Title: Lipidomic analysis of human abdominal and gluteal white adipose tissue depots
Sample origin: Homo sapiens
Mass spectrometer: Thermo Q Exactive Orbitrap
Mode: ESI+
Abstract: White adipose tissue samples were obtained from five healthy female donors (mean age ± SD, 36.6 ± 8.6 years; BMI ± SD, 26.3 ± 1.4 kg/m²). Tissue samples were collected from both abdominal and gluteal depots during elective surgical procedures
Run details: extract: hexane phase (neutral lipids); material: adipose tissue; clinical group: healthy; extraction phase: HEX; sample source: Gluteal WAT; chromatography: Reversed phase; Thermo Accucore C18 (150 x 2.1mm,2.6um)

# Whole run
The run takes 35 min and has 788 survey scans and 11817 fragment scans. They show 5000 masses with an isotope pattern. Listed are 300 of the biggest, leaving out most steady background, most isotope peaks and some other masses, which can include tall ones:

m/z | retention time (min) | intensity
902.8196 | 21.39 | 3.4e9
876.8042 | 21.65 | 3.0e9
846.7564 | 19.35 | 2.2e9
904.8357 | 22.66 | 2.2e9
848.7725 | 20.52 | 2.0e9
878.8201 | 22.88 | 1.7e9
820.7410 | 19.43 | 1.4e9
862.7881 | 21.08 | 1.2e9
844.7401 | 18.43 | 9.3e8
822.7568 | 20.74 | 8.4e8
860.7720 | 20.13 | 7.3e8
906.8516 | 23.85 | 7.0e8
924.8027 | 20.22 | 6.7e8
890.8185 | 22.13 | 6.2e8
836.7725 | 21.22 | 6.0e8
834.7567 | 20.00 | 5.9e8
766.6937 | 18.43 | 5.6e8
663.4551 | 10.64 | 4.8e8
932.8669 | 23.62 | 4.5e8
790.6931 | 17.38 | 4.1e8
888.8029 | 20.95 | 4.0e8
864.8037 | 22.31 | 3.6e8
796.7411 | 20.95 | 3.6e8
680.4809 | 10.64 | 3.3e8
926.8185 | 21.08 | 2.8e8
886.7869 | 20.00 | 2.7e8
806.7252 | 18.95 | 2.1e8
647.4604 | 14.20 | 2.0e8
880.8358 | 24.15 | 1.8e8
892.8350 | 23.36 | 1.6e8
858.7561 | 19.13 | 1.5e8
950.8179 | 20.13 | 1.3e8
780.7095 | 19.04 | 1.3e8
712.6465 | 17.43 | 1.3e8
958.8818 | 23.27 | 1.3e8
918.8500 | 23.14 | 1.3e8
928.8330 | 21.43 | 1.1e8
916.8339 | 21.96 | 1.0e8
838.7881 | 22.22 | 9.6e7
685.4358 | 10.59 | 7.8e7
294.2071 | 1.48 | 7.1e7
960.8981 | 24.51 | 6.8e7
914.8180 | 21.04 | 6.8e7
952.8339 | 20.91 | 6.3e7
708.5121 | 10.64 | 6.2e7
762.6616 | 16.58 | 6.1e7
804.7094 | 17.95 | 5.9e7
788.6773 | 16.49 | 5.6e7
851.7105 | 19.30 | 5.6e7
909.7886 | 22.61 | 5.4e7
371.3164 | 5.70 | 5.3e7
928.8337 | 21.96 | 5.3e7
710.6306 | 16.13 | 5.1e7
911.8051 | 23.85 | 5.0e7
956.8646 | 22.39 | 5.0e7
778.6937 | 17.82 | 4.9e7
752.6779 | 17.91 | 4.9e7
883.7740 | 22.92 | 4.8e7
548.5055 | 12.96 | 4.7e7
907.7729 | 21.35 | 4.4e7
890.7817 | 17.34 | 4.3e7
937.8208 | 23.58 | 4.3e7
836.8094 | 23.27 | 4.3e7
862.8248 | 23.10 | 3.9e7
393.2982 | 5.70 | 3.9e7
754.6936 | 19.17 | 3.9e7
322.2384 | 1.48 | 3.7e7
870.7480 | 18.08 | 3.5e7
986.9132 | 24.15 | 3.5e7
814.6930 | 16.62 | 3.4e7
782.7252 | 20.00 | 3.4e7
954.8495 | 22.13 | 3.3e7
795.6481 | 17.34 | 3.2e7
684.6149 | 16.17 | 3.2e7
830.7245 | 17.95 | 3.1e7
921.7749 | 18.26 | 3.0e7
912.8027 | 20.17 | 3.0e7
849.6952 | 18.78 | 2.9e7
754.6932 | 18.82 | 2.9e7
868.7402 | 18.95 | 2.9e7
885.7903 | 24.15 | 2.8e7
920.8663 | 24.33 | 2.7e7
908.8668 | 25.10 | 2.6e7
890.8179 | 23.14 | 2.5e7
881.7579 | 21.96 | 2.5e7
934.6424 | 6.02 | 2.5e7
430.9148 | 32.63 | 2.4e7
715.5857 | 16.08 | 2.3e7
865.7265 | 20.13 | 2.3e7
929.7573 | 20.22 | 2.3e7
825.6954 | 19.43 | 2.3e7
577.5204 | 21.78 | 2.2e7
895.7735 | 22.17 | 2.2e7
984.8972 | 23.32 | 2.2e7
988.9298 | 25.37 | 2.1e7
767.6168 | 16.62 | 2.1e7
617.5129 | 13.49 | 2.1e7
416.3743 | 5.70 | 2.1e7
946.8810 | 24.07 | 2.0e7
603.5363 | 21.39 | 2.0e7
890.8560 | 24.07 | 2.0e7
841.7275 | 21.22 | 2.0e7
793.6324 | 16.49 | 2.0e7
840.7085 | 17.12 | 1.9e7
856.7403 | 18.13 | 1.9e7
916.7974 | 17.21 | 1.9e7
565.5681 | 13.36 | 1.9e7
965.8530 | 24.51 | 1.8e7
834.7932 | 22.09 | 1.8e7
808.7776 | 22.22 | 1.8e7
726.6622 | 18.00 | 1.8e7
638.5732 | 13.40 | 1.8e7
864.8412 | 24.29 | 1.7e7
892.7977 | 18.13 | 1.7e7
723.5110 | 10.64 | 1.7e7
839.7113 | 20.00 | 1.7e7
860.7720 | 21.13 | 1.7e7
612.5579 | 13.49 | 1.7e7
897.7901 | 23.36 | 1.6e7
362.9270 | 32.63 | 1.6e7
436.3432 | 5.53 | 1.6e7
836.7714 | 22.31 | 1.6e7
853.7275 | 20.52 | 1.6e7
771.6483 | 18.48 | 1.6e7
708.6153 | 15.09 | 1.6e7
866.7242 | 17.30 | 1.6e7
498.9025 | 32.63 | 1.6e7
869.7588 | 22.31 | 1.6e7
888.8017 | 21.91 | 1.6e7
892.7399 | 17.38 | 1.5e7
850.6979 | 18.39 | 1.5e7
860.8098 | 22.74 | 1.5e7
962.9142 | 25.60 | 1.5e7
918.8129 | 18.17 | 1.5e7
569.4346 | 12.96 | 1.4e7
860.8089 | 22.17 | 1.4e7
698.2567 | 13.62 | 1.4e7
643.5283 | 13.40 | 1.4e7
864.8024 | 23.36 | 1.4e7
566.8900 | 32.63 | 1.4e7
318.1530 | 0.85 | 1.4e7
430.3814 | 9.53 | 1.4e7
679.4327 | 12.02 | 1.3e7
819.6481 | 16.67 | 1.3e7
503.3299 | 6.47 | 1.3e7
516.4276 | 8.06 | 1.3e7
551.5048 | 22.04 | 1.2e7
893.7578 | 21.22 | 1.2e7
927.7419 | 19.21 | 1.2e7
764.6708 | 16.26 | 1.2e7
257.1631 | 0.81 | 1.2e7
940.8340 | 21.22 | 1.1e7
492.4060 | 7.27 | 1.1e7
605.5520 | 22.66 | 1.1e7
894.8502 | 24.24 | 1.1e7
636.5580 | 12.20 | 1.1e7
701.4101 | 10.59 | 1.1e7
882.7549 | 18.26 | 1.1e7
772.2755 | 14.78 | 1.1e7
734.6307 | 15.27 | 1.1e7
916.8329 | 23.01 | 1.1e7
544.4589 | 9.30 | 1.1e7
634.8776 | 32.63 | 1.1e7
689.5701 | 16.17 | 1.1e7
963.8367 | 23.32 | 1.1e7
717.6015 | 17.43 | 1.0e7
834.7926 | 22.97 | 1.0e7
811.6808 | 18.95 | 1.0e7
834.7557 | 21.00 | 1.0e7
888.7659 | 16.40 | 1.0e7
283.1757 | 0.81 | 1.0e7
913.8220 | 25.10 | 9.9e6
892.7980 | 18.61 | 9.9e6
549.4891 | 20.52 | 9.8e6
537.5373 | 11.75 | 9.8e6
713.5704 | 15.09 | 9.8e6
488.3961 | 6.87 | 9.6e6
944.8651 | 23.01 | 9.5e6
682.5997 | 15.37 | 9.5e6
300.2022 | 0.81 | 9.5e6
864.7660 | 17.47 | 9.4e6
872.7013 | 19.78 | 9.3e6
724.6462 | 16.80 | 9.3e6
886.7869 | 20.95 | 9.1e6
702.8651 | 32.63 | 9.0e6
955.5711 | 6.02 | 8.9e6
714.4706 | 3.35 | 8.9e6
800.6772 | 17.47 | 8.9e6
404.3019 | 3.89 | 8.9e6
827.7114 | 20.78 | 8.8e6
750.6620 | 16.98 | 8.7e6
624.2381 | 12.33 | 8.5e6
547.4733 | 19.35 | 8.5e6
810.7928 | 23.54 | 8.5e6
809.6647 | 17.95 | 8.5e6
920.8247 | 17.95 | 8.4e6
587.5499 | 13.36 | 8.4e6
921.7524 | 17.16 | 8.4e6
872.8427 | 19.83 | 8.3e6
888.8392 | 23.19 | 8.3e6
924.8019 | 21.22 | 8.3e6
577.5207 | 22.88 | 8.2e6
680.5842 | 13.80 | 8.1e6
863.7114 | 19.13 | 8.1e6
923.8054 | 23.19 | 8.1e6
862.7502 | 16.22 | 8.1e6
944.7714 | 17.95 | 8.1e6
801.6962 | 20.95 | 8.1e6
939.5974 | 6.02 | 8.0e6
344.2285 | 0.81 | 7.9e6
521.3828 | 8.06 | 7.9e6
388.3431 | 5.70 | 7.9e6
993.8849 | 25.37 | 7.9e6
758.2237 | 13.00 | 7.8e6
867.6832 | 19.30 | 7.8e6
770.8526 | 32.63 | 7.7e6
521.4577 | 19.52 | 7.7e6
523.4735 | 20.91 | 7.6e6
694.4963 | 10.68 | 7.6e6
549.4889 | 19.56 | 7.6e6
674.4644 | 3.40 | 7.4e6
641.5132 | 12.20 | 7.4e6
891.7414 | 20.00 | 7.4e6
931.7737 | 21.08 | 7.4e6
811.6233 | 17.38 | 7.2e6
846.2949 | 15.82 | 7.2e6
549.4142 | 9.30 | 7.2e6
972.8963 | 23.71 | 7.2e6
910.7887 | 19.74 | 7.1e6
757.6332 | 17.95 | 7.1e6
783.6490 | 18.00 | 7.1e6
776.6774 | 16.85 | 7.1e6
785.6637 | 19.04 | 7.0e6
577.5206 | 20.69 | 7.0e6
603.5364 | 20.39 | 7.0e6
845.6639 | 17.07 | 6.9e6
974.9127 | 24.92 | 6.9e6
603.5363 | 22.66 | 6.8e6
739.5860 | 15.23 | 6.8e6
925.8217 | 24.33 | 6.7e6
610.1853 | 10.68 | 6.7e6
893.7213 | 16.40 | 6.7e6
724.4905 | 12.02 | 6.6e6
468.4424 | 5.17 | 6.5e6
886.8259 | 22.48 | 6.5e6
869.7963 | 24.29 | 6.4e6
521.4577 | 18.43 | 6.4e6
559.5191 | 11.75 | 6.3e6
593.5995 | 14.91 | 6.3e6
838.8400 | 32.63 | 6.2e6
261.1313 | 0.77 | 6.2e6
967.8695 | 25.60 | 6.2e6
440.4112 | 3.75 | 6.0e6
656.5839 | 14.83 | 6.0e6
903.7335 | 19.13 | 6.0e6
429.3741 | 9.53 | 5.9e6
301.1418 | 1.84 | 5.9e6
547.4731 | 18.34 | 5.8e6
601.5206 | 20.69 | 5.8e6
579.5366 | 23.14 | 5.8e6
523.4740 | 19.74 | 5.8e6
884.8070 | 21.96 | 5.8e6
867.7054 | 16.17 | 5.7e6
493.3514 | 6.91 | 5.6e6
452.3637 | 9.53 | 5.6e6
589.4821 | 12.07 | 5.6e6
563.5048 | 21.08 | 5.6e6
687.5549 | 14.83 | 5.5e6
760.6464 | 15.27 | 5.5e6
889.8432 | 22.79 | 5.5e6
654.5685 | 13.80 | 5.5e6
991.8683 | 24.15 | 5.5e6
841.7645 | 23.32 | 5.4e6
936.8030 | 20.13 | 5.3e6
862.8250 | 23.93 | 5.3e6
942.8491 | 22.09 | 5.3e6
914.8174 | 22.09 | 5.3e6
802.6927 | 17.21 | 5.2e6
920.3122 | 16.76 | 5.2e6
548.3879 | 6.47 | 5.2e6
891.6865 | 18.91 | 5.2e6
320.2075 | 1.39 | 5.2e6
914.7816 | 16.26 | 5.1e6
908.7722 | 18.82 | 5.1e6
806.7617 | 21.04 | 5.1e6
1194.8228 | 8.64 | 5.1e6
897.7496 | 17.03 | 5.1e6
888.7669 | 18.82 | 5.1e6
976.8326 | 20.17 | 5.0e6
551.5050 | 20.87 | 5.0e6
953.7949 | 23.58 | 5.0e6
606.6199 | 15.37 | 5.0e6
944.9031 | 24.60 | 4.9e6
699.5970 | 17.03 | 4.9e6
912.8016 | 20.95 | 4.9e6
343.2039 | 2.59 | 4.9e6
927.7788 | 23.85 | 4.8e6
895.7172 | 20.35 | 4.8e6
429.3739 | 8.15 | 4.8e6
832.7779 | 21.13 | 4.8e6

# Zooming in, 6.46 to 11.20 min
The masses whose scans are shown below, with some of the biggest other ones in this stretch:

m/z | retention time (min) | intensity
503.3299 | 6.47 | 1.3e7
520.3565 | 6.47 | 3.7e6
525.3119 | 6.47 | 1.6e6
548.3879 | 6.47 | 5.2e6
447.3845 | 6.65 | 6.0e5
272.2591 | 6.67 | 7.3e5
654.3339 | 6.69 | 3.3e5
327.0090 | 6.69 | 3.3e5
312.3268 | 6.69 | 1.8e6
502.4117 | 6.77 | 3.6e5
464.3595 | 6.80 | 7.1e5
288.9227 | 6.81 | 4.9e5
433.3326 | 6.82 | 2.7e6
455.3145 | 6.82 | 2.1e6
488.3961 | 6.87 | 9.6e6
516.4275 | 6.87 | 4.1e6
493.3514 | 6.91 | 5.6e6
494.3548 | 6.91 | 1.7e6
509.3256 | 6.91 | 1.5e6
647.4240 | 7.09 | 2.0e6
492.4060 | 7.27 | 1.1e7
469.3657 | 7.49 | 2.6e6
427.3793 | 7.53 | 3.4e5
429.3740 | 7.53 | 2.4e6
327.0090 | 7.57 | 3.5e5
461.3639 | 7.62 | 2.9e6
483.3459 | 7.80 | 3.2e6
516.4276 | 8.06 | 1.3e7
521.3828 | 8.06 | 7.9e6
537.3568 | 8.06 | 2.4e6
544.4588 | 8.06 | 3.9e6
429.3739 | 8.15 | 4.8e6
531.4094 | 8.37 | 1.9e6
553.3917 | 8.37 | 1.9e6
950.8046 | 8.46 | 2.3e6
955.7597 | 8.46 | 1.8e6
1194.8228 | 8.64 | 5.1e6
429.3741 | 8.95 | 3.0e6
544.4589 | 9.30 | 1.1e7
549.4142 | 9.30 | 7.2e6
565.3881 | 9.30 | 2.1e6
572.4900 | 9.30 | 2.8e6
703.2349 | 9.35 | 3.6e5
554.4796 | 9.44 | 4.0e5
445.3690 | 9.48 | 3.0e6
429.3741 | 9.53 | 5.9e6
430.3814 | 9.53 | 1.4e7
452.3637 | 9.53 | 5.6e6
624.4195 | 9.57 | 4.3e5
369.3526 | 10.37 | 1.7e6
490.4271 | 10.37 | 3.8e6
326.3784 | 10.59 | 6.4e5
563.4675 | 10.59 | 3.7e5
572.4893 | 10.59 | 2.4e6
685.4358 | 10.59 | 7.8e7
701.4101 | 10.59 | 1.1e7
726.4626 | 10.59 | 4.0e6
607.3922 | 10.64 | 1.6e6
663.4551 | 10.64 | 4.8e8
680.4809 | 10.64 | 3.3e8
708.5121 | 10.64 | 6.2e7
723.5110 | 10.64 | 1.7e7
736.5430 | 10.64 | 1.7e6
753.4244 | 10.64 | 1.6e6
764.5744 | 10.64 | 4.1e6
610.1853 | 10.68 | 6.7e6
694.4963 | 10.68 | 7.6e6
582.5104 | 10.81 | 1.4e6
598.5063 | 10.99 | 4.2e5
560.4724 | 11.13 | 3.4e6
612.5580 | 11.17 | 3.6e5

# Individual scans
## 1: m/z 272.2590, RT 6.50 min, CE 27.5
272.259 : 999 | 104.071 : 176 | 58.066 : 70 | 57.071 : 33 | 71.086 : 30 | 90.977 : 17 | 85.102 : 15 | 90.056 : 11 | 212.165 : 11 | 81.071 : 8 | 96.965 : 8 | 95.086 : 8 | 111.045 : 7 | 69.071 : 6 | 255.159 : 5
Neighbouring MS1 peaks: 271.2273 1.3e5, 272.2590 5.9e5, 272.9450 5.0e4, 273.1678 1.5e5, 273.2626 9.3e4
[M+H]+ of C16H33NO2; a weak lead is 2-(Dodecyldimethylammonio)acetate, CCCCCCCCCCCC[N+](C)(C)CC(=O)[O-] or something close to it. Likely class: Carboxylic acids and derivatives.
Fragment ions: 57.071: C4H9+; 58.066: C3H8N+; 71.086: C5H11+; 81.071: C6H9+; 85.102: C6H13+; 90.056: C3H8NO2+; 95.086: C7H11+; 104.071: C4H10NO2+; 272.259: precursor

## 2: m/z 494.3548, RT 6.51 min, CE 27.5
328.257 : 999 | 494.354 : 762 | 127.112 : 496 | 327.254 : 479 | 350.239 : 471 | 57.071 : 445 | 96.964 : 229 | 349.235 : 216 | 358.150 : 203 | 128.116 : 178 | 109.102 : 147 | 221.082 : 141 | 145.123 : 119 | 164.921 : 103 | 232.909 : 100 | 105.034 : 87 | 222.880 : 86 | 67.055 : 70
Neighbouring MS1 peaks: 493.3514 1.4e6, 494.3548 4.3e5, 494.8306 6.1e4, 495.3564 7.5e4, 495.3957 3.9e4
Ion formula C27H50NaO6+; adduct and structure open. What was isolated is the M+1 isotope of that ion.

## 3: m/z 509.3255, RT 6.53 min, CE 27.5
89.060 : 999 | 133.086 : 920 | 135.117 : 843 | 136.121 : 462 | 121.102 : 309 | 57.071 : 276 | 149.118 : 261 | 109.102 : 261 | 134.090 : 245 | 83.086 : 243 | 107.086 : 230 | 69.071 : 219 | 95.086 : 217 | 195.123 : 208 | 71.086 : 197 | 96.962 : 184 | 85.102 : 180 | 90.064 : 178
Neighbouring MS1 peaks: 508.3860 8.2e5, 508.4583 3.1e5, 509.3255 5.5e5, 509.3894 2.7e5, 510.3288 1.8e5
Ion formula probably C27H50KO6+.
Fragment ions: 57.071: C4H9+; 69.071: C5H9+; 71.086: C5H11+; 83.086: C6H11+; 85.102: C6H13+; 95.086: C7H11+; 107.086: C8H11+; 109.102: C8H13+; 195.123: C8H19O5+

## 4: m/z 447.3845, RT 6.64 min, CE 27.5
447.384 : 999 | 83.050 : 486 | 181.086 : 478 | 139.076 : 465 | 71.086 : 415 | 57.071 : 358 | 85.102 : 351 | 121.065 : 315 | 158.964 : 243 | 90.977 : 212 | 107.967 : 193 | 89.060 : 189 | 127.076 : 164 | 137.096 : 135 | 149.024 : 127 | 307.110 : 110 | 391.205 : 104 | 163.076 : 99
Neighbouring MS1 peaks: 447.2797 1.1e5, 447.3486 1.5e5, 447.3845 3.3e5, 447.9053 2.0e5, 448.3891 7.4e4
Ion formula probably C29H51O3+. The spectrum may be mixed.
Fragment ions: 57.071: C4H9+; 71.086: C5H11+; 83.050: C5H7O+; 85.102: C6H13+; 121.065: C8H9O+; 127.076: C7H11O2+; 137.096: C9H13O+; 139.076: C8H11O2+; 163.076: C10H11O2+; 181.086: C10H13O3+; 447.384: precursor
Possible structures for C29H50O3 [M+H]+ (probability): CC1=C(C)C(=O)C2(CCC(C)CCCC(C)CCCC(C)CCCC(C)C)OC2(C)C1=O, p=0.15; Tocopherylquinone, CC1=C(C)C(=O)C(CCC(C)(O)CCCC(C)CCCC(C)CCCC(C)C)=C(C)C1=O, p=0.10; CC1=C(C)C2=C(CCC(C)(CCCC(C)CCCC(C)CCCC(C)C)O2)C(C)(O)C1=O, p=0.08; CC1=C(C)C(C)(O)C(=O)C2=C1OC(C)(CCCC(C)CCCC(C)CCCC(C)C)CC2, p=0.04; something else, p=0.63

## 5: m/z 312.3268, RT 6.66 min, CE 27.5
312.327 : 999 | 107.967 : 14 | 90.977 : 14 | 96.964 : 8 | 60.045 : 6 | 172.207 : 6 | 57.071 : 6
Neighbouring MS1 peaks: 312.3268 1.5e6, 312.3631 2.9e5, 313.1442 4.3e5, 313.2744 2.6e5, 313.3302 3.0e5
Ion formula probably C20H42NO+. This spectrum alone may not be enough to confirm it.

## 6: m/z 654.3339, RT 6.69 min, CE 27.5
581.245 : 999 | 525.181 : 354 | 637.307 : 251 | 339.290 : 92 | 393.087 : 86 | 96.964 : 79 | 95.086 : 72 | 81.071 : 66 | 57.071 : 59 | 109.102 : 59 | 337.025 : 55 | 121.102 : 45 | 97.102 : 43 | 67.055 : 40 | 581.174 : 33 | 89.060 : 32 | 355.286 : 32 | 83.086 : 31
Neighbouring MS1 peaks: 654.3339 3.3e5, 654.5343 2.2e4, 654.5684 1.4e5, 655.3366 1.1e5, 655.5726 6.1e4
Ion formula probably C33H54NO8P2+. This spectrum alone may not be enough to confirm it.
Fragment ions: 57.071: C4H9+; 67.055: C5H7+; 81.071: C6H9+; 95.086: C7H11+; 97.102: C7H13+; 109.102: C8H13+; 337.025: C11H15O8P2+; 339.290: C21H39O3+; 525.181: C25H35O8P2+; 581.245: C29H43O8P2+ loss of C4H11N; 637.307: C33H51O8P2+ loss of NH3
Possible structures for C33H50O8P2 [M+NH4]+ (probability): CC(C)(C)c1ccc(OP2(=O)OCC3(CO2)COP(=O)(Oc2ccc(C(C)(C)C)cc2C(C)(C)C)OC3)c(C(C)(C)C)c1, p=0.34; something else, p=0.66

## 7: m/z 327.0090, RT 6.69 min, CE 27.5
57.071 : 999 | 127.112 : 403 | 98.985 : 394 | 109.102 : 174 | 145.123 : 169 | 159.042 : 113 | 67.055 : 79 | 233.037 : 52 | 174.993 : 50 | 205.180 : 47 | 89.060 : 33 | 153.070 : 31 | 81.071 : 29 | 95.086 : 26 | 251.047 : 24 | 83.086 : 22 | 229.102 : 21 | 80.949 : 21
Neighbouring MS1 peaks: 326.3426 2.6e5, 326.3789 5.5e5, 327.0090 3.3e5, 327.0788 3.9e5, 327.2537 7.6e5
Ion formula probably C9H19Cl3O4P+. The spectrum may be mixed.
Fragment ions: 57.071: C4H9+; 67.055: C5H7+; 109.102: C8H13+; 127.112: C8H15O+

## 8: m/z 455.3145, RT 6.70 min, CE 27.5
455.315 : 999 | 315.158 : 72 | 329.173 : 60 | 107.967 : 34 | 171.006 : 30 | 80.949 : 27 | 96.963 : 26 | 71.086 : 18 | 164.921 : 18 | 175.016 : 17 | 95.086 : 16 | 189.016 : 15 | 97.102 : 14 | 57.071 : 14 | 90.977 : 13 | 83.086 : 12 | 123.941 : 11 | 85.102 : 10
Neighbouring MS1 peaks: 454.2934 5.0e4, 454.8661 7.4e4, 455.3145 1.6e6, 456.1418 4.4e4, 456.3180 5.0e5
[M+Na]+ of C27H44O4; a weak lead is 2-O-decyl 1-O-nonyl benzene-1,2-dicarboxylate, CCCCCCCCCCOC(=O)c1ccccc1C(=O)OCCCCCCCCC or something close to it. Likely class: Benzene and substituted derivatives.
Fragment ions: 57.071: C4H9+; 71.086: C5H11+; 83.086: C6H11+; 85.102: C6H13+; 95.086: C7H11+; 97.102: C7H13+; 189.016: C8H6NaO4+; 315.158: C17H24NaO4+; 329.173: C18H26NaO4+; 455.315: precursor
Possible structures for C27H44O4 [M+Na]+ (probability): 2-O-decyl 1-O-nonyl benzene-1,2-dicarboxylate, CCCCCCCCCCOC(=O)c1ccccc1C(=O)OCCCCCCCCC, p=0.16; CC(C)CCCCCCCOC(=O)c1ccccc1C(=O)OCCCCCCC(C)C, p=0.07; 2-O-(8-methylnonyl) 1-O-nonyl benzene-1,2-dicarboxylate, CCCCCCCCCOC(=O)c1ccccc1C(=O)OCCCCCCCC(C)C, p=0.05; 1-O-decyl 2-O-(7-methyloctyl) benzene-1,2-dicarboxylate, CCCCCCCCCCOC(=O)c1ccccc1C(=O)OCCCCCCC(C)C, p=0.03; something else, p=0.69

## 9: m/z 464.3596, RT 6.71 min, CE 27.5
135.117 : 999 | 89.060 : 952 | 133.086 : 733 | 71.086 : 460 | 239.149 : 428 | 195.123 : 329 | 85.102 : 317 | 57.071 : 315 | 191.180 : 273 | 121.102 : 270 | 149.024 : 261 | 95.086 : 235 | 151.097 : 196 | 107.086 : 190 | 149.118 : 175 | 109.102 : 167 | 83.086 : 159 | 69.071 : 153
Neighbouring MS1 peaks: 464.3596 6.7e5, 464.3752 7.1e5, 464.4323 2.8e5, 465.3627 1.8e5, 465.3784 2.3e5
Ion formula probably C24H50NO7+. This spectrum alone may not be enough to confirm it. The spectrum may be mixed.
Fragment ions: 57.071: C4H9+; 69.071: C5H9+; 71.086: C5H11+; 83.086: C6H11+; 85.102: C6H13+; 95.086: C7H11+; 107.086: C8H11+; 109.102: C8H13+; 149.024: C8H5O3+; 151.097: C6H15O4+; 191.180: C14H23+; 195.123: C8H19O5+; 239.149: C10H23O6+
Possible structures for C24H46O7 [M+NH4]+ (probability): Tetraethylene glycol di(2-ethylhexanoate), CCCCC(CC)C(=O)OCCOCCOCCOCCOC(=O)C(CC)CCCC, p=0.48; 2-[2-[2-(2-octanoyloxyethoxy)ethoxy]ethoxy]ethyl octanoate, CCCCCCCC(=O)OCCOCCOCCOCCOC(=O)CCCCCCC, p=0.03; something else, p=0.49

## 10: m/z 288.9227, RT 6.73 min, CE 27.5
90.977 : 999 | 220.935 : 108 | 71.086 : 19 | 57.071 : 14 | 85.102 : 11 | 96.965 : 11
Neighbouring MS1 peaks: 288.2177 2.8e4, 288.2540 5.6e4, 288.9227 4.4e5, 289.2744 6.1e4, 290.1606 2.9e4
Likely inorganic or metal-containing ion.

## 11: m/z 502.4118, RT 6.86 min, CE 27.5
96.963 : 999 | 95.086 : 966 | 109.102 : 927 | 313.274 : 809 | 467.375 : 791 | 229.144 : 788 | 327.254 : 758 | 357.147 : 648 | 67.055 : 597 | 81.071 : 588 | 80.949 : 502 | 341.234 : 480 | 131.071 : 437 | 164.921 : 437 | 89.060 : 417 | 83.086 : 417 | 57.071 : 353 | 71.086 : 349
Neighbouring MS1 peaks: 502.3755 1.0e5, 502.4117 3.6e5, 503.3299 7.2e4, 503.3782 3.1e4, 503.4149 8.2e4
Ion formula probably C28H56NO6+. Likely class: Glycerolipids.
Fragment ions: 57.071: C4H9+; 67.055: C5H7+; 71.086: C5H11+; 81.071: C6H9+; 83.086: C6H11+; 95.086: C7H11+; 109.102: C8H13+; 131.071: C6H11O3+; 229.144: C12H21O4+; 313.274: C19H37O3+; 327.254: C19H35O4+; 467.375: C28H51O5+ loss of H2O + NH3

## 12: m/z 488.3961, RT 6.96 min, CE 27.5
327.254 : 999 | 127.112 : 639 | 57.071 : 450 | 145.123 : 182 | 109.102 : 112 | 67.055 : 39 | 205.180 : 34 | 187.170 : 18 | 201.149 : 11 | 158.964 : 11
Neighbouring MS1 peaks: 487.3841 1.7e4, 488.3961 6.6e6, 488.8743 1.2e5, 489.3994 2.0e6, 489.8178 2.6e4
This mass peaks at the same time as that of scan 3, and together they fit one molecule, C27H50O6, as [M+K]+ there and [M+NH4]+ here. So this ion is probably C27H54NO6+.
Fragment ions: 57.071: C4H9+; 109.102: C8H13+; 127.112: C8H15O+; 145.123: C8H17O2+; 327.254: C19H35O4+

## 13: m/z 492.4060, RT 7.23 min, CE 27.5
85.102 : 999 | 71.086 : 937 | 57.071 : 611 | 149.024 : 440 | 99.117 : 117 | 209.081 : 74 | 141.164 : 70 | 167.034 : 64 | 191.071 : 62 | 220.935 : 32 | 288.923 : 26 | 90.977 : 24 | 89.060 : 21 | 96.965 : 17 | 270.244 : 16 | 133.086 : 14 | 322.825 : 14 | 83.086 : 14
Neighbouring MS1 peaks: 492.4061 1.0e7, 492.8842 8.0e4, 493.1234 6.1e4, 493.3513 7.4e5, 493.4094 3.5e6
Ion C30H54NO4+, likely [M+NH4]+ of C30H50O4; structure open. Likely class: Benzene and substituted derivatives.
Fragment ions: 57.071: C4H9+; 71.086: C5H11+; 85.102: C6H13+; 99.117: C7H15+; 141.164: C10H21+; 149.024: C8H5O3+; 167.034: C8H7O4+; 191.071: C11H11O3+; 209.081: C11H13O4+

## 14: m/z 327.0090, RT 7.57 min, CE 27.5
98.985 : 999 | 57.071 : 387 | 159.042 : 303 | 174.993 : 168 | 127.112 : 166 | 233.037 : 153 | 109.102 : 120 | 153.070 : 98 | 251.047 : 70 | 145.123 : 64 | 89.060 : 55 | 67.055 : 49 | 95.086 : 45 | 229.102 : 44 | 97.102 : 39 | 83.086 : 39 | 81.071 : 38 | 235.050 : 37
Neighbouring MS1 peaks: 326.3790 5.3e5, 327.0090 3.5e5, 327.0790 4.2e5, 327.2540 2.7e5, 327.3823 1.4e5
Ion formula C9H19Cl3O4P+; adduct and structure open. Likely class: Organic phosphoric acids and derivatives.
Fragment ions: 57.071: C4H9+; 67.055: C5H7+; 95.086: C7H11+; 109.102: C8H13+; 127.112: C8H15O+
Possible structures for C9H18Cl3O4P [M+H]+ (probability): Tris(1-chloro-2-propyl)phosphate, CC(CCl)OP(=O)(OC(C)CCl)OC(C)CCl, p=0.15; Tris(2-chloropropyl) phosphate, CC(Cl)COP(=O)(OCC(C)Cl)OCC(C)Cl, p=0.09; something else, p=0.76

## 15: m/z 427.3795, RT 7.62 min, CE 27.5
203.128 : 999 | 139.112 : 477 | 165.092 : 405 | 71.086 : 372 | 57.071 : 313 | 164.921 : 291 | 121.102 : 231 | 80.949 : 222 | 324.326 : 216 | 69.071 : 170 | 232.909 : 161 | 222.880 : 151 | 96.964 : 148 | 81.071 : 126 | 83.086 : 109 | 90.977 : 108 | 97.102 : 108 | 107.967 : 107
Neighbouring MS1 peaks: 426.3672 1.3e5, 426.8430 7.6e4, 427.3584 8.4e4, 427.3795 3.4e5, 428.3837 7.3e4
Ion formula probably C26H51O4+. Likely class: Fatty Acyls.
Fragment ions: 57.071: C4H9+; 69.071: C5H9+; 71.086: C5H11+; 81.071: C6H9+; 83.086: C6H11+; 97.102: C7H13+; 139.112: C9H15O+; 165.092: C10H13O2+; 203.128: C10H19O4+
Possible structures for C26H50O4 [M+H]+ (probability): Dioctyl sebacate, CCCCCCCCOC(=O)CCCCCCCCC(=O)OCCCCCCCC, p=0.35; something else, p=0.65

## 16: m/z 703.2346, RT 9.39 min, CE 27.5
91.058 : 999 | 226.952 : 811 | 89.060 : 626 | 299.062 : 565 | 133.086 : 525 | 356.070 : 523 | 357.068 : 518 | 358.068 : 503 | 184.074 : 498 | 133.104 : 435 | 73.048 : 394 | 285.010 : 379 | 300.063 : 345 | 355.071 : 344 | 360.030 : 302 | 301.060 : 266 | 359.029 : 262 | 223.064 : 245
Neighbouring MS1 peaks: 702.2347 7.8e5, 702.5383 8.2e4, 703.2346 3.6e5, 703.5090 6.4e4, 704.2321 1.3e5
Fragments with one fitting formula: 133.086 C6H13O3+, 89.060 C4H9O2+. Commonly read as 133.086 (polyethylene glycol unit), 89.060 (polyethylene glycol unit), though other structures fit. No formula scored well. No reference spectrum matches.

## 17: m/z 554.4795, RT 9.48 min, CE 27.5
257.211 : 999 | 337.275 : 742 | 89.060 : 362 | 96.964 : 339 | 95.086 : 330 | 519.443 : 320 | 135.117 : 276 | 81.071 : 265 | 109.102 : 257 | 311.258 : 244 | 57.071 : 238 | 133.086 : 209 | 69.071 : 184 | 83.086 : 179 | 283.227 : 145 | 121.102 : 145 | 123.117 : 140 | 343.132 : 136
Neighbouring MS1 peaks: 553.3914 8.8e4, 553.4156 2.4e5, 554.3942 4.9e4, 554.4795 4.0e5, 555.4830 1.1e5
Level 3: DG 12:0_18:2 | C33H60O5 | [M+NH4]+.
Fragment ions: 57.071: C4H9+; 69.071: C5H9+; 81.071: C6H9+; 83.086: C6H11+; 95.086: C7H11+; 109.102: C8H13+; 283.227: C17H31O3+; 337.275: C21H37O3+; 519.443: C33H59O4+ loss of H2O + NH3

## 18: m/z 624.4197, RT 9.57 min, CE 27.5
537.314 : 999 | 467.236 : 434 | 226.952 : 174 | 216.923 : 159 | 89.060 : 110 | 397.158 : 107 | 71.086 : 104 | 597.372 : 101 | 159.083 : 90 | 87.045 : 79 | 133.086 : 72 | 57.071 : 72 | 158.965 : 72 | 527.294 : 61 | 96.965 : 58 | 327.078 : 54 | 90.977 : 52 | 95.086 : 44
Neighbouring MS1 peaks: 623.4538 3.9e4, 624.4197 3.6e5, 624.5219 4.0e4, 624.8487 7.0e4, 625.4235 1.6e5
Ion formula C38H59NO4P+; adduct and structure open. Another ion of the same compound would help confirm this.
Fragment ions: 57.071: C4H9+; 71.086: C5H11+; 95.086: C7H11+; 397.158: C23H26O4P+; 467.236: C28H36O4P+; 537.314: C33H46O4P+ loss of C5H13N

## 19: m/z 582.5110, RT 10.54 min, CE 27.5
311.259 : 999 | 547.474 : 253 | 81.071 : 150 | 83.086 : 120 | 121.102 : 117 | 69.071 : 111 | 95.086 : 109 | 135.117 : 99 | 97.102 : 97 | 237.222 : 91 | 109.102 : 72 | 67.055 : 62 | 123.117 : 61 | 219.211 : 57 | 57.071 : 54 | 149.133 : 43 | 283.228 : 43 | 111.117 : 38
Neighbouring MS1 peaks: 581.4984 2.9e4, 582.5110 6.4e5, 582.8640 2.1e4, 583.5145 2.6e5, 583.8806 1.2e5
The fragments point to diacylglycerol: DG 16:1_16:1, C35H64O5, [M+NH4]+.
Fragment ions: 57.071: C4H9+; 67.055: C5H7+; 69.071: C5H9+; 81.071: C6H9+; 83.086: C6H11+; 95.086: C7H11+; 97.102: C7H13+; 109.102: C8H13+; 219.211: C16H27+; 237.222: C16H29O+; 283.228: C17H31O3+; 311.259: C19H35O3+; 547.474: C35H63O4+ loss of H2O + NH3

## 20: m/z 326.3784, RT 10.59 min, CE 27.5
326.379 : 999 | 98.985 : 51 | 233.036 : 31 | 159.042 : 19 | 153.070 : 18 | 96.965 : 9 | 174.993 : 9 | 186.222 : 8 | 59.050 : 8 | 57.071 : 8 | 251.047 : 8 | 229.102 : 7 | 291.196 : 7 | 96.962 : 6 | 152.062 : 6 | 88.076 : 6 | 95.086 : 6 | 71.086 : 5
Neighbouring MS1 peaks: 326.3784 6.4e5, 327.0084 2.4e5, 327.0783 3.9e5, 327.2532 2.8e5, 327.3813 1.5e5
Ion formula probably C22H48N+. This spectrum alone may not be enough to confirm it.

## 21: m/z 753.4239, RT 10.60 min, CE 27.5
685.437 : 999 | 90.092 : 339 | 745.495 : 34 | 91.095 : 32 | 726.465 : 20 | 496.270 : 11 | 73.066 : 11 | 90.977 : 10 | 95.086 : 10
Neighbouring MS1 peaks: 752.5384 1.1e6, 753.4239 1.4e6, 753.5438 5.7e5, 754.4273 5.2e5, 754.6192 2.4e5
Fragments with one fitting formula: 90.092 C4H12NO+. Tentative formulas, best first: C44H57N4O7+, score 0.10. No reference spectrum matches.

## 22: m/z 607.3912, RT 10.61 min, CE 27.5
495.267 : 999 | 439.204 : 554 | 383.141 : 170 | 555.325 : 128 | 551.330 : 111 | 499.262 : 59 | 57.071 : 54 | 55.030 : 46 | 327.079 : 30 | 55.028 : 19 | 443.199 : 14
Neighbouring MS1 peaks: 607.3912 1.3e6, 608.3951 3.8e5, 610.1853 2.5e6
Ion C38H56O4P+, likely [M+H]+ of C38H55O4P; structure open. Likely class: Organic phosphoric acids and derivatives.
Fragment ions: 57.071: C4H9+; 383.141: C22H24O4P+; 439.204: C26H32O4P+; 495.267: C30H40O4P+; 551.330: C34H48O4P+ loss of C4H8
Possible structures for C38H55O4P [M+H]+ (probability): CC(C)(C)c1ccc(OP(=O)(Oc2ccc(C(C)(C)C)cc2C(C)(C)C)Oc2ccc(C(C)(C)C)cc2C(C)(C)C)cc1 (in silico), p=0.16; (2-tert-butylphenyl) bis(2,4-ditert-butylphenyl) phosphate, CC(C)(C)c1ccc(OP(=O)(Oc2ccccc2C(C)(C)C)Oc2ccc(C(C)(C)C)cc2C(C)(C)C)c(C(C)(C)C)c1, p=0.04; something else, p=0.80

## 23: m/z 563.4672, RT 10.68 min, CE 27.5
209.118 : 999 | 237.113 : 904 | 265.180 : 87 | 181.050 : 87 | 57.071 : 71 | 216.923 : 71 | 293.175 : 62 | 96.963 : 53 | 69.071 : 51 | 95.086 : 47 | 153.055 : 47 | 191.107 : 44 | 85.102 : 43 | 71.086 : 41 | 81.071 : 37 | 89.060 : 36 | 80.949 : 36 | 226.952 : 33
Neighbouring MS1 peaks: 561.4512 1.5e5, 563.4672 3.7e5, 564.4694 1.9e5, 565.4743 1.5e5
Ion formula C35H63O5+; adduct and structure open.
Fragment ions: 57.071: C4H9+; 69.071: C5H9+; 71.086: C5H11+; 85.102: C6H13+; 95.086: C7H11+; 153.055: C8H9O3+; 181.050: C9H9O4+; 191.107: C12H15O2+; 209.118: C12H17O3+; 237.113: C13H17O4+; 265.180: C16H25O3+

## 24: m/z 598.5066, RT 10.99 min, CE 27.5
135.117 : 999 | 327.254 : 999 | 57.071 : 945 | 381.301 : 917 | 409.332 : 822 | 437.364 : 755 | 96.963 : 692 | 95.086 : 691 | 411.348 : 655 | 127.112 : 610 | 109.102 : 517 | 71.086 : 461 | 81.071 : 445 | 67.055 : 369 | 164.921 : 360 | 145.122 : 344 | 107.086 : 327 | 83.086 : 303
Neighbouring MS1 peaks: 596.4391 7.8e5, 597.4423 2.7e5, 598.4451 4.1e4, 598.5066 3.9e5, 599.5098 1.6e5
Lipid: TG 32:1 (C35H64O6, [M+NH4]+).
Fragment ions: 57.071: C4H9+; 67.055: C5H7+; 71.086: C5H11+; 81.071: C6H9+; 83.086: C6H11+; 95.086: C7H11+; 107.086: C8H11+; 109.102: C8H13+; 127.112: C8H15O+; 145.122: C8H17O2+; 327.254: C19H35O4+; 381.301: C23H41O4+; 409.332: C25H45O4+; 437.364: C27H49O4+

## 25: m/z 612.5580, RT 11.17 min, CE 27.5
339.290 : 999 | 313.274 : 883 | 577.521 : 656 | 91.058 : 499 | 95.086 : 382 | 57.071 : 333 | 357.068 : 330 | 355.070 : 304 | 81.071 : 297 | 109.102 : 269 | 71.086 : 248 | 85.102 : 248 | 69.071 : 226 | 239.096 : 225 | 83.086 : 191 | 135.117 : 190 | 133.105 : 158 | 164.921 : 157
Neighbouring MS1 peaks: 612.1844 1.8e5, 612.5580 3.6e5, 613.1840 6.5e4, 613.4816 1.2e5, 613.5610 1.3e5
Ion formula C37H74NO5+; adduct and structure open. Likely class: Glycerolipids.
Fragment ions: 57.071: C4H9+; 69.071: C5H9+; 71.086: C5H11+; 81.071: C6H9+; 83.086: C6H11+; 85.102: C6H13+; 95.086: C7H11+; 109.102: C8H13+; 339.290: C21H39O3+; 577.521: C37H69O4+ loss of H2O + NH3

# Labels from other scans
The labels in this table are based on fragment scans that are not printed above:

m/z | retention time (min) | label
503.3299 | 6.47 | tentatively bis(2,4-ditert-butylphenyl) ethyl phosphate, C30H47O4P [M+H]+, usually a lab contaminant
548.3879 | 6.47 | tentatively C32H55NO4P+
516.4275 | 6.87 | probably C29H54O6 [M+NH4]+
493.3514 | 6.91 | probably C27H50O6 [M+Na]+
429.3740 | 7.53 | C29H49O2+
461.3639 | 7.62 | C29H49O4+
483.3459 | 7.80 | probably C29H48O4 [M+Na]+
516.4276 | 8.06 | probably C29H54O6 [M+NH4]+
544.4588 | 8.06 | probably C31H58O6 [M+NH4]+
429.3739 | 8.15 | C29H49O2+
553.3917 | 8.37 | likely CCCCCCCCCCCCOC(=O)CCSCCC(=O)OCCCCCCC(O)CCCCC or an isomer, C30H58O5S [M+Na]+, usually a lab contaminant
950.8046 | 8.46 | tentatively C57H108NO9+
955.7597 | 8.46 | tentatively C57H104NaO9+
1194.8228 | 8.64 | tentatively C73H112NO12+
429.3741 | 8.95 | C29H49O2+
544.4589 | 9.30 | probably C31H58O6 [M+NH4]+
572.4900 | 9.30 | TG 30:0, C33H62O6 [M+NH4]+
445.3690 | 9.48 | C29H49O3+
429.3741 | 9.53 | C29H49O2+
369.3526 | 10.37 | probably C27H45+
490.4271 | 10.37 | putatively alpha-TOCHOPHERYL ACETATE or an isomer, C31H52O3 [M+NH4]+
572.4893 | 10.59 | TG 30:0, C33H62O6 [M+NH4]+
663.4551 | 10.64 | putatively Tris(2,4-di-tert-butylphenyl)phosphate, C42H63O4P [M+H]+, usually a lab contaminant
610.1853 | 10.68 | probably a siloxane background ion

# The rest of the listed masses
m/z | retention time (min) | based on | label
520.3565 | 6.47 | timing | probably [M+NH4]+ of the molecule that gives 503.3299 (tentatively bis(2,4-ditert-butylphenyl) ethyl phosphate), usually a lab contaminant
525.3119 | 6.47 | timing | probably [M+Na]+ of the molecule that gives 503.3299 (tentatively bis(2,4-ditert-butylphenyl) ethyl phosphate), usually a lab contaminant
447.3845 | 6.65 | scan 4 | tentatively C29H51O3+ (the spectrum may be mixed)
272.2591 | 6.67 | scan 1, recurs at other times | tentatively 2-(Dodecyldimethylammonio)acetate or an isomer, C16H33NO2 [M+H]+, usually a lab contaminant (perhaps background, or a peak's tail)
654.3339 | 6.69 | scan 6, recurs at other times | tentatively C33H54NO8P2+ (perhaps background, or a peak's tail)
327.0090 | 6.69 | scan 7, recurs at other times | tentatively C9H19Cl3O4P+ (the spectrum may be mixed) (perhaps background, or a peak's tail)
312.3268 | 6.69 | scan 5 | tentatively C20H42NO+
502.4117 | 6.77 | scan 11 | tentatively C28H56NO6+
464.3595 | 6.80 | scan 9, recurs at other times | tentatively C24H50NO7+ (the spectrum may be mixed) (perhaps background, or a peak's tail)
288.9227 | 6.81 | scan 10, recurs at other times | probably an inorganic or metal-containing ion (perhaps background, or a peak's tail)
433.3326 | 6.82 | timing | probably [M+H]+ of the molecule that gives 455.3145 (C27H44O4), usually a lab contaminant
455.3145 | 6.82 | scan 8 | tentatively 2-O-decyl 1-O-nonyl benzene-1,2-dicarboxylate or an isomer, C27H44O4 [M+Na]+, usually a lab contaminant
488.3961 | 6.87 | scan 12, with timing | probably [M+NH4]+ of the molecule that gives 493.3514 (C27H50O6)
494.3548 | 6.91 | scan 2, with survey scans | probably an isotope peak of 493.3514
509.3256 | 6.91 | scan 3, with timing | probably [M+K]+ of the molecule that gives 493.3514 (C27H50O6)
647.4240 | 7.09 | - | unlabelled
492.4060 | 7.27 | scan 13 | probably C30H50O4 [M+NH4]+
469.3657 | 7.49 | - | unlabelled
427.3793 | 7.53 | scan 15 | tentatively C26H51O4+
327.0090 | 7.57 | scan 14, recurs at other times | C9H19Cl3O4P+ (perhaps background, or a peak's tail)
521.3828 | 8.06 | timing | probably [M+Na]+ of the molecule that gives 516.4276 (C29H54O6)
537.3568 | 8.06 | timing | probably [M+K]+ of the molecule that gives 516.4276 (C29H54O6)
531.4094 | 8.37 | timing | probably [M+H]+ of the molecule that gives 553.3917 (likely CCCCCCCCCCCCOC(=O)CCSCCC(=O)OCCCCCCC(O)CCCCC or an isomer), usually a lab contaminant
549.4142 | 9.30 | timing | probably [M+Na]+ of the molecule that gives 544.4589 (C31H58O6)
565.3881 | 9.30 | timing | probably [M+K]+ of the molecule that gives 544.4589 (C31H58O6)
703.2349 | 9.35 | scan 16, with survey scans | probably an isotope peak of 700.2360
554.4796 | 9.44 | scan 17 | DG 12:0_18:2, C33H60O5 [M+NH4]+
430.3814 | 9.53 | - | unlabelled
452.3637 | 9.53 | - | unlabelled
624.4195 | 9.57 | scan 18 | probably C38H59NO4P+
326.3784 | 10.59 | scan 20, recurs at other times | tentatively C22H48N+ (perhaps background, or a peak's tail)
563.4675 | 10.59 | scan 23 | C35H63O5+
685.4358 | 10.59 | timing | probably [M+Na]+ of the molecule that gives 663.4551 (putatively Tris(2,4-di-tert-butylphenyl)phosphate), usually a lab contaminant
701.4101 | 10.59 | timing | probably [M+K]+ of the molecule that gives 663.4551 (putatively Tris(2,4-di-tert-butylphenyl)phosphate), usually a lab contaminant
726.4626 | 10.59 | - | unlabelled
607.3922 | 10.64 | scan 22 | probably C38H55O4P [M+H]+
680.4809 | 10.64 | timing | probably [M+NH4]+ of the molecule that gives 663.4551 (putatively Tris(2,4-di-tert-butylphenyl)phosphate), usually a lab contaminant
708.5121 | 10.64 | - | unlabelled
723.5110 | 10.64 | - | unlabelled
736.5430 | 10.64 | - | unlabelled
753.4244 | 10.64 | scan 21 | unlabelled
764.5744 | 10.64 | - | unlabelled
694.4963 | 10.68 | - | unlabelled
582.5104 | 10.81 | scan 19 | DG 16:1_16:1, C35H64O5 [M+NH4]+
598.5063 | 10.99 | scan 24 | TG 32:1, C35H64O6 [M+NH4]+
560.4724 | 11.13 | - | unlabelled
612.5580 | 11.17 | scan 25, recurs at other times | C37H74NO5+ (perhaps background, or a peak's tail)

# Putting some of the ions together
- At 6.47 min, 3 masses probably come from one molecule, tentatively bis(2,4-ditert-butylphenyl) ethyl phosphate (C30H47O4P), usually a lab contaminant: 503.3299 [M+H]+, 525.3119 [M+Na]+ and 520.3565 [M+NH4]+.
- At 6.82 min, 2 masses probably come from one molecule, tentatively 2-O-decyl 1-O-nonyl benzene-1,2-dicarboxylate or an isomer (C27H44O4), usually a lab contaminant: 455.3145 [M+Na]+ and 433.3326 [M+H]+.
- At 6.91 min, 3 masses probably come from one molecule, C27H50O6: 493.3514 [M+Na]+, 488.3961 [M+NH4]+ and 509.3256 [M+K]+.
- At 8.06 min, 3 masses probably come from one molecule, C29H54O6: 516.4276 [M+NH4]+, 521.3828 [M+Na]+ and 537.3568 [M+K]+.
- At 8.37 min, 2 masses probably come from one molecule, likely CCCCCCCCCCCCOC(=O)CCSCCC(=O)OCCCCCCC(O)CCCCC or an isomer (C30H58O5S), usually a lab contaminant: 553.3917 [M+Na]+ and 531.4094 [M+H]+.
- At 9.30 min, 3 masses probably come from one molecule, C31H58O6: 544.4589 [M+NH4]+, 549.4142 [M+Na]+ and 565.3881 [M+K]+.
- At 10.64 min, 4 masses probably come from one molecule, putatively Tris(2,4-di-tert-butylphenyl)phosphate (C42H63O4P), usually a lab contaminant: 663.4551 [M+H]+, 685.4358 [M+Na]+, 680.4809 [M+NH4]+ and 701.4101 [M+K]+.